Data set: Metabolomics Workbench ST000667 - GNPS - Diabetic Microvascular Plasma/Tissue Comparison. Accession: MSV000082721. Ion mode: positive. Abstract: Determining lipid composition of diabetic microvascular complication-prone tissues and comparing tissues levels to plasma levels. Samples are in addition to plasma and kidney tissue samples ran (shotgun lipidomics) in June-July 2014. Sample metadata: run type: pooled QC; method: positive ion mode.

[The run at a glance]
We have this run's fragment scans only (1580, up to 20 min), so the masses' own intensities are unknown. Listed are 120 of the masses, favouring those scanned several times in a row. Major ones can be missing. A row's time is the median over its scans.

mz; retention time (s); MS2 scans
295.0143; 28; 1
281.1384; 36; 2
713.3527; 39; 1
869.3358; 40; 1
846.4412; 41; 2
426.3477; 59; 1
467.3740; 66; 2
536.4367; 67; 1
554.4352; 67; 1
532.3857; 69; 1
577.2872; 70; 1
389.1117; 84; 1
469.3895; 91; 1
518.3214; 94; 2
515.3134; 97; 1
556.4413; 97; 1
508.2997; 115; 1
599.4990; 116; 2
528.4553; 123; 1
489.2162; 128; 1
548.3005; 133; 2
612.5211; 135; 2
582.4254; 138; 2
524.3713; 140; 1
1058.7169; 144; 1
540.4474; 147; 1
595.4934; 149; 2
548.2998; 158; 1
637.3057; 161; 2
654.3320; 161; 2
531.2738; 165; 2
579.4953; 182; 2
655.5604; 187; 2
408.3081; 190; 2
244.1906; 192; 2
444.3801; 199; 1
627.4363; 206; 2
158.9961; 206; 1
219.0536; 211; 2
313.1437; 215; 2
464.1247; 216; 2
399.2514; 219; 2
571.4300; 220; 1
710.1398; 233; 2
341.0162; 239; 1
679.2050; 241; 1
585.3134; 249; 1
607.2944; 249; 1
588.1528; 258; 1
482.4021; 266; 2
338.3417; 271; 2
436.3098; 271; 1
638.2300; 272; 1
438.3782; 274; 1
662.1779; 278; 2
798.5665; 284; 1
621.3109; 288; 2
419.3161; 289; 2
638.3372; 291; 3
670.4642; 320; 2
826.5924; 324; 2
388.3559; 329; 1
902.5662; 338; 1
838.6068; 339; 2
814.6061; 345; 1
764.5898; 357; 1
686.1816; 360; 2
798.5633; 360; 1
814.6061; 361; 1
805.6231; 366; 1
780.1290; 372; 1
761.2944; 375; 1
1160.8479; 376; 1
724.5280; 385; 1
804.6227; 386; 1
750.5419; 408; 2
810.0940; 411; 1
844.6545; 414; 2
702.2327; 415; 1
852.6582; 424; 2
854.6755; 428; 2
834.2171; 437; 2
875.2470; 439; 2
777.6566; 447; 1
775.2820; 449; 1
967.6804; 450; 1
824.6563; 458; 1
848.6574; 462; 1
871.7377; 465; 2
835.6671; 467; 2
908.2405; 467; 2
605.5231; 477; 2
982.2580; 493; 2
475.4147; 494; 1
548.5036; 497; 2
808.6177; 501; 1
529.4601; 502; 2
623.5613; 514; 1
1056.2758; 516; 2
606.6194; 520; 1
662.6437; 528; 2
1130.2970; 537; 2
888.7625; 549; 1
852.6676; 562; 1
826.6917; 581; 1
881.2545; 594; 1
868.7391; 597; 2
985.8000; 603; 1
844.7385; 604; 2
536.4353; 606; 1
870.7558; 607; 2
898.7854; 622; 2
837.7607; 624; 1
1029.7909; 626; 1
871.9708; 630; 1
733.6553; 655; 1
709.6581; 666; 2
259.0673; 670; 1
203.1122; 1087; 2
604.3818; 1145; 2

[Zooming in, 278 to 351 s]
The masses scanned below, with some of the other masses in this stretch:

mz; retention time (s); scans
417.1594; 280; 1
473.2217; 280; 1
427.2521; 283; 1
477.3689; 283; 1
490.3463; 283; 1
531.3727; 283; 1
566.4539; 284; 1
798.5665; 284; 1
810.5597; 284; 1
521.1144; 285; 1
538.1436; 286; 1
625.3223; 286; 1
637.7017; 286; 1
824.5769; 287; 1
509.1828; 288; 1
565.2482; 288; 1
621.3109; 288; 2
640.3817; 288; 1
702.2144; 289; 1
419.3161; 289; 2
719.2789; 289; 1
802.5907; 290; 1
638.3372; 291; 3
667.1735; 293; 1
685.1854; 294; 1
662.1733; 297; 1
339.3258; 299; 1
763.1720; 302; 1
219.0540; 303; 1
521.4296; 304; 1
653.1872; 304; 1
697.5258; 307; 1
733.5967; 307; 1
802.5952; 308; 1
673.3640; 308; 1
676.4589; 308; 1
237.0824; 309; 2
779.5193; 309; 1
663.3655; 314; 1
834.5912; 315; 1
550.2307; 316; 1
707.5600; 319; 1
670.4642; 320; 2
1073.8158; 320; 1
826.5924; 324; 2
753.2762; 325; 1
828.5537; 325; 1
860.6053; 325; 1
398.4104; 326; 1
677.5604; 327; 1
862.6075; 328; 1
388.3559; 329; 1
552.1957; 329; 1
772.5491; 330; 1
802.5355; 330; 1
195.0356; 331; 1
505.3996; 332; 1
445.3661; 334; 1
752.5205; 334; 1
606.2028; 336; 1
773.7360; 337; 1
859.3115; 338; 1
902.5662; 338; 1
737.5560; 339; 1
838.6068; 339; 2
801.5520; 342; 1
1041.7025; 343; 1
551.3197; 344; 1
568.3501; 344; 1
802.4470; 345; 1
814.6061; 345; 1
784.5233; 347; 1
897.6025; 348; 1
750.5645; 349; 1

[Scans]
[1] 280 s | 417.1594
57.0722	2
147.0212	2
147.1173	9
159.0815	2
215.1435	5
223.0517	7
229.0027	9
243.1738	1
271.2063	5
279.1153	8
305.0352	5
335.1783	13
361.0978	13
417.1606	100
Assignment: Likely CC(C)(C)c1ccc(OP2OCC3(COP(O)OC3)CO2)c(C(C)(C)C)c1 (C19H30O6P2, [M+H]+).
Assigned peaks: 417.1606 = precursor; 361.0978 = C15H23O6P2+ (C4H8 lost); 335.1783 = C19H28O3P+ (H3O3P lost); 305.0352 = C11H15O6P2+; 279.1153 = C15H20O3P+; 243.1738 = C17H23O+; 229.0027 = C5H11O6P2+ (piece *OP1OCC2(COP(O)OC2)CO1); 223.0517 = C11H12O3P+; 215.1435 = C15H19O+; 159.0815 = C11H11O+; 147.1173 = C11H15+; 147.0212 = C5H8O3P+
Structure candidates for C19H30O6P2 [M+H]+, most likely first: CC(C)(C)c1ccc(OP2OCC3(COP(O)OC3)CO2)c(C(C)(C)C)c1, p=79%; other, p=21%

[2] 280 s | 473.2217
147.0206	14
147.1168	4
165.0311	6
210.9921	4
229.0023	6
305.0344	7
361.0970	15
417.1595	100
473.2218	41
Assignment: Neutral losses: C4H8 to 417.1595. Ranked ion formulas (unconfirmed): C23H39O6P2+ 0.29.

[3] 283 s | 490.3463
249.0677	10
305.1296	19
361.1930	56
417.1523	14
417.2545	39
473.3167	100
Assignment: Tentative composition C29H49NO3P+.
Assigned peaks: 473.3167 = C29H46O3P+ (NH3 lost); 417.2545 = C25H38O3P+ (C4H11N lost); 361.1930 = C21H30O3P+; 305.1296 = C17H22O3P+; 249.0677 = C13H14O3P+

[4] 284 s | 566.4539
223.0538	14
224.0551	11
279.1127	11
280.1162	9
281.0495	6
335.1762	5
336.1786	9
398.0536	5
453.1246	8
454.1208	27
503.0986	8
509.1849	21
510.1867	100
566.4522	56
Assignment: Tentative composition C30H65NO6P+.

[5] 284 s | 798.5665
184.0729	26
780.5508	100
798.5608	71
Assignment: C44H81NO9P+; most likely C44H80NO9P as [M+H]+. No structure assigned.
Assigned peaks: 798.5608 = precursor; 780.5508 = C44H79NO8P+ (H2O lost); 184.0729 = C5H15NO4P+

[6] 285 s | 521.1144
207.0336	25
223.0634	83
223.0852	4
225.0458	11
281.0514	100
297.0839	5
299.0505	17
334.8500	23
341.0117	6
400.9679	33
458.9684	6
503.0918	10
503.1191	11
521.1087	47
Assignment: Likely siloxane background ion. This scan alone may not settle the call.

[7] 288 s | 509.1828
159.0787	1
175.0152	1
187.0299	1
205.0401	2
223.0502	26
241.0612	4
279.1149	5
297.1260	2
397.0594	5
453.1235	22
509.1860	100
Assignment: Likely metal adduct ion.

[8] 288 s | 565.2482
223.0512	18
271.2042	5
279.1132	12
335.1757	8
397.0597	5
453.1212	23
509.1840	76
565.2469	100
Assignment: Tentative composition C29H43O7P2+.
Assigned peaks: 565.2469 = precursor; 509.1840 = C25H35O7P2+ (C4H8 lost); 453.1212 = C21H27O7P2+; 397.0597 = C17H19O7P2+; 271.2042 = C19H27O+; 223.0512 = C11H12O3P+

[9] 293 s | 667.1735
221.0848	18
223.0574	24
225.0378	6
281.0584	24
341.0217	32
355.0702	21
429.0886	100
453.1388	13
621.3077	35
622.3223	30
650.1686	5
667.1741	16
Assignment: Likely siloxane background ion.

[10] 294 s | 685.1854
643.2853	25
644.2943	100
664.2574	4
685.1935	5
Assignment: Likely siloxane background ion. This scan alone may not settle the call.

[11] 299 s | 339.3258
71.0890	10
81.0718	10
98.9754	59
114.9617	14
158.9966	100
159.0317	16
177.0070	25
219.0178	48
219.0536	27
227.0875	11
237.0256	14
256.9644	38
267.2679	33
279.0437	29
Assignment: No annotation.

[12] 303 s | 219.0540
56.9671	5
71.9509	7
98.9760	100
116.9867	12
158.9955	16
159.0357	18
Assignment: Likely metal adduct ion.

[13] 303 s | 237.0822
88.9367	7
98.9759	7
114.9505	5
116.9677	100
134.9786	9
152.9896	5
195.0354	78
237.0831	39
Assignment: Likely inorganic or metal-containing ion.

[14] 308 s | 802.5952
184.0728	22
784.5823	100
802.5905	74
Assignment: A weak lead: PC 36:2;O, C44H84NO9P, [M+H]+. This scan alone may not settle the call.
Assigned peaks: 802.5905 = precursor; 784.5823 = C44H83NO8P+ (H2O lost); 184.0728 = C5H15NO4P+

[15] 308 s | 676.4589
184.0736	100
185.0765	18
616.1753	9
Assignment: C35H67NO9P+; most likely C35H66NO9P as [M+H]+. No structure assigned.
Assigned peaks: 184.0736 = C5H15NO4P+

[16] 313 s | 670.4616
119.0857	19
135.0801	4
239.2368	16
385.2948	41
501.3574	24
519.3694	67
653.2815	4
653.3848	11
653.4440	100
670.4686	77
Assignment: Tentative composition C40H64NO7+.
Assigned peaks: 670.4686 = precursor; 653.4440 = C40H61O7+ (NH3 lost); 519.3694 = C31H51O6+; 501.3574 = C31H49O5+; 385.2948 = C22H41O5+; 239.2368 = C16H31O+; 135.0801 = C9H11O+; 119.0857 = C9H11+

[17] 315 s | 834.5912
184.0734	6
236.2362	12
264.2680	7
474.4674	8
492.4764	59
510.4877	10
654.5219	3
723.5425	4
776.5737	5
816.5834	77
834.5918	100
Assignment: A weak lead: Hex2Cer 32:1;O2, C44H83NO13, [M+H]+.
Assigned peaks: 834.5918 = precursor; 816.5834 = C44H82NO12+ (H2O lost); 723.5425 = C42H75O9+; 510.4877 = C32H64NO3+; 492.4764 = C32H62NO2+; 474.4674 = C32H60NO+; 264.2680 = C18H34N+; 236.2362 = C16H30N+

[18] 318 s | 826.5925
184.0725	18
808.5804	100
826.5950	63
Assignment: Tentative composition C46H85NO9P+. This scan alone may not settle the call.

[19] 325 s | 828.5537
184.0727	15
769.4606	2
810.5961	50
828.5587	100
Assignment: Tentative composition C48H79NO8P+.

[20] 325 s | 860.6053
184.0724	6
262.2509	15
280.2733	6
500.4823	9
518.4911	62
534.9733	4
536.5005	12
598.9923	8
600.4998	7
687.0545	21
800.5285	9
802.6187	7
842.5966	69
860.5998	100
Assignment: Neutral losses: H2O to 842.5966, C12H20O10 to 536.5005.

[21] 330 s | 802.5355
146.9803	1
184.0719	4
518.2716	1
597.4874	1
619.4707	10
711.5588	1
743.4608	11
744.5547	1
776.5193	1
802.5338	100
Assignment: Likely the lipid PC 36:5 (C44H78NO8P, [M+Na]+).
Assigned peaks: 802.5338 = precursor; 743.4608 = C41H69NaO8P+ (C3H9N lost)

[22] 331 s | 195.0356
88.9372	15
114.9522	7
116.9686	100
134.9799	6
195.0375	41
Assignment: Likely inorganic or metal-containing ion.

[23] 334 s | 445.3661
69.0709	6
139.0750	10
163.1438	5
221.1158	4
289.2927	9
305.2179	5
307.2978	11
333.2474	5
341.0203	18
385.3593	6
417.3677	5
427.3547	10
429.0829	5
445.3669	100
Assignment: Tentative composition C29H49O3+. This scan alone may not settle the call.

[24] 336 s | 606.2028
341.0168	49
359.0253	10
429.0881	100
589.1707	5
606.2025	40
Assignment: Likely siloxane background ion.

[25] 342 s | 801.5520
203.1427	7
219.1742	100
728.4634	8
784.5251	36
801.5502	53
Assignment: Tentatively Irganox 3114, CC(C)(C)c1cc(Cn2c(=O)n(Cc3cc(C(C)(C)C)c(O)c(C(C)(C)C)c3)c(=O)n(Cc3cc(C(C)(C)C)c(O)c(C(C)(C)C)c3)c2=O)cc(C(C)(C)C)c1O (C48H69N3O6, [M+NH4]+). Class: Benzene and substituted derivatives.
Assigned peaks: 801.5502 = precursor; 784.5251 = C48H70N3O6+ (NH3 lost); 728.4634 = C44H62N3O6+ (C4H11N lost); 219.1742 = C15H23O+; 203.1427 = C14H19O+
Structure candidates for C48H69N3O6 [M+NH4]+, most likely first: Irganox 3114, CC(C)(C)c1cc(Cn2c(=O)n(Cc3cc(C(C)(C)C)c(O)c(C(C)(C)C)c3)c(=O)n(Cc3cc(C(C)(C)C)c(O)c(C(C)(C)C)c3)c2=O)cc(C(C)(C)C)c1O, p=66%; other, p=34%

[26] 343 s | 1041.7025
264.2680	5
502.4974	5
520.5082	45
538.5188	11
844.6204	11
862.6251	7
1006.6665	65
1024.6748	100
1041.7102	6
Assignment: C52H101N2O18+; most likely C52H97NO18 as [M+NH4]+. No structure assigned. Class: Sphingolipids.
Assigned peaks: 1041.7102 = precursor; 1024.6748 = C52H98NO18+ (NH3 lost); 1006.6665 = C52H96NO17+ (H2O + NH3 lost); 862.6251 = C46H88NO13+; 844.6204 = C46H86NO12+; 502.4974 = C34H64NO+; 264.2680 = C18H34N+

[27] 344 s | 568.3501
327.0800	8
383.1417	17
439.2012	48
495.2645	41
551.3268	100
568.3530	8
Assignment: C34H51NO4P+; most likely C34H47O4P as [M+NH4]+. No structure assigned.
Assigned peaks: 568.3530 = precursor; 551.3268 = C34H48O4P+ (NH3 lost); 495.2645 = C30H40O4P+ (C4H11N lost); 439.2012 = C26H32O4P+; 383.1417 = C22H24O4P+; 327.0800 = C18H16O4P+
Structure candidates for C34H47O4P [M+NH4]+, most likely first: bis(2,4-ditert-butylphenyl) phenyl phosphate, CC(C)(C)c1ccc(OP(=O)(Oc2ccccc2)Oc2ccc(C(C)(C)C)cc2C(C)(C)C)c(C(C)(C)C)c1, p=22%; CC(C)(C)c1ccc(OP(=O)(Oc2ccc(C(C)(C)C)cc2)Oc2ccc(C(C)(C)C)cc2C(C)(C)C)cc1 (in silico), p=12%; other, p=66%

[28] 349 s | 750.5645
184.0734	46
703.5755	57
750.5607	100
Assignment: Tentative composition C40H81NO9P+.

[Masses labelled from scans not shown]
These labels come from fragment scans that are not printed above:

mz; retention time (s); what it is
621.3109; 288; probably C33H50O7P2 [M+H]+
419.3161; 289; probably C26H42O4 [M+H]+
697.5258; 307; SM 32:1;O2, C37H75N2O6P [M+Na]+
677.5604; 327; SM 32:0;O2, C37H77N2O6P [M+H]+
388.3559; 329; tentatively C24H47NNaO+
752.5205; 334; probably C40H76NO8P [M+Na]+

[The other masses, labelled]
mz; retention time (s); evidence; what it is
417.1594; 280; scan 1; likely CC(C)(C)c1ccc(OP2OCC3(COP(O)OC3)CO2)c(C(C)(C)C)c1, C19H30O6P2 [M+H]+, usually a lab contaminant
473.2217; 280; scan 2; not assigned
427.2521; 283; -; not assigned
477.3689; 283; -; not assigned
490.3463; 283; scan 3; tentatively C29H49NO3P+
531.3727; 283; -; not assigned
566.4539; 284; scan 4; tentatively C30H65NO6P+
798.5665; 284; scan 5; probably C44H80NO9P [M+H]+
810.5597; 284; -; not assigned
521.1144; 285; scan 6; probably a siloxane background ion
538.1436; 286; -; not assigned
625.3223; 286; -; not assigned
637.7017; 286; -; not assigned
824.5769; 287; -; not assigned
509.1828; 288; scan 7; probably a metal adduct ion
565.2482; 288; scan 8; tentatively C29H43O7P2+
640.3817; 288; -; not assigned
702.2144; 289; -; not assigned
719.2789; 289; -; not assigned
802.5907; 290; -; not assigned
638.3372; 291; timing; probably [M+NH4]+ of the molecule that gives 621.3109 (C33H50O7P2)
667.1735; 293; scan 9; probably a siloxane background ion
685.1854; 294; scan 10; probably a siloxane background ion
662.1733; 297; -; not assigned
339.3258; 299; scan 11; not assigned
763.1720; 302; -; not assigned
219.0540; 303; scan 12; probably a metal adduct ion
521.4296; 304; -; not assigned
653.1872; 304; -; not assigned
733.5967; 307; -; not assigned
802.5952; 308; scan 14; tentatively PC 36:2;O, C44H84NO9P [M+H]+
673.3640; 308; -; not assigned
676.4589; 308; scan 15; probably C35H66NO9P [M+H]+
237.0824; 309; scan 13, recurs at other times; probably an inorganic or metal-containing ion (perhaps background, or a peak's tail)
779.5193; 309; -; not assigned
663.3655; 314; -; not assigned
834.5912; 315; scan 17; tentatively Hex2Cer 32:1;O2, C44H83NO13 [M+H]+
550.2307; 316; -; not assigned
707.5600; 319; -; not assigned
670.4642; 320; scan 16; tentatively C40H64NO7+
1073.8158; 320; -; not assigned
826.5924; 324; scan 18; tentatively C46H85NO9P+
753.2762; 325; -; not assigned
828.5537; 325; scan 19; tentatively C48H79NO8P+
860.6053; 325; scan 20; not assigned
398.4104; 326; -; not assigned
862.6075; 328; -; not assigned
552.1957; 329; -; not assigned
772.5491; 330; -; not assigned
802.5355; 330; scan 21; likely PC 36:5, C44H78NO8P [M+Na]+
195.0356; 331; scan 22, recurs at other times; probably an inorganic or metal-containing ion (perhaps background, or a peak's tail)
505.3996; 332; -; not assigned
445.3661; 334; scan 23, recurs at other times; tentatively C29H49O3+ (perhaps background, or a peak's tail)
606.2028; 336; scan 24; probably a siloxane background ion
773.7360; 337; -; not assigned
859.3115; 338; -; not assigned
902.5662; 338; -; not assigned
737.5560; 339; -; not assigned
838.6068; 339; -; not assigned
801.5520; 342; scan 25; tentatively Irganox 3114, C48H69N3O6 [M+NH4]+, usually a lab contaminant
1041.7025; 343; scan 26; probably C52H97NO18 [M+NH4]+
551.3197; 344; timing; probably [M+H]+ of the molecule that gives 568.3501 (C34H47O4P)
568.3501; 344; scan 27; probably C34H47O4P [M+NH4]+
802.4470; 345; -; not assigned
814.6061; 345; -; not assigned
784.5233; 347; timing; probably [M+H]+ of the molecule that gives 801.5520 (tentatively Irganox 3114), usually a lab contaminant
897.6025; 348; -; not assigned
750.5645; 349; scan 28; tentatively C40H81NO9P+

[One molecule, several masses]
- At 288 s, 2 masses probably come from one molecule, C33H50O7P2: 621.3109 [M+H]+ and 638.3372 [M+NH4]+.
- At 342 s, 2 masses probably come from one molecule, tentatively Irganox 3114 (C48H69N3O6), usually a lab contaminant: 801.5520 [M+NH4]+ and 784.5233 [M+H]+.
- At 344 s, 2 masses probably come from one molecule, C34H47O4P: 568.3501 [M+NH4]+ and 551.3197 [M+H]+.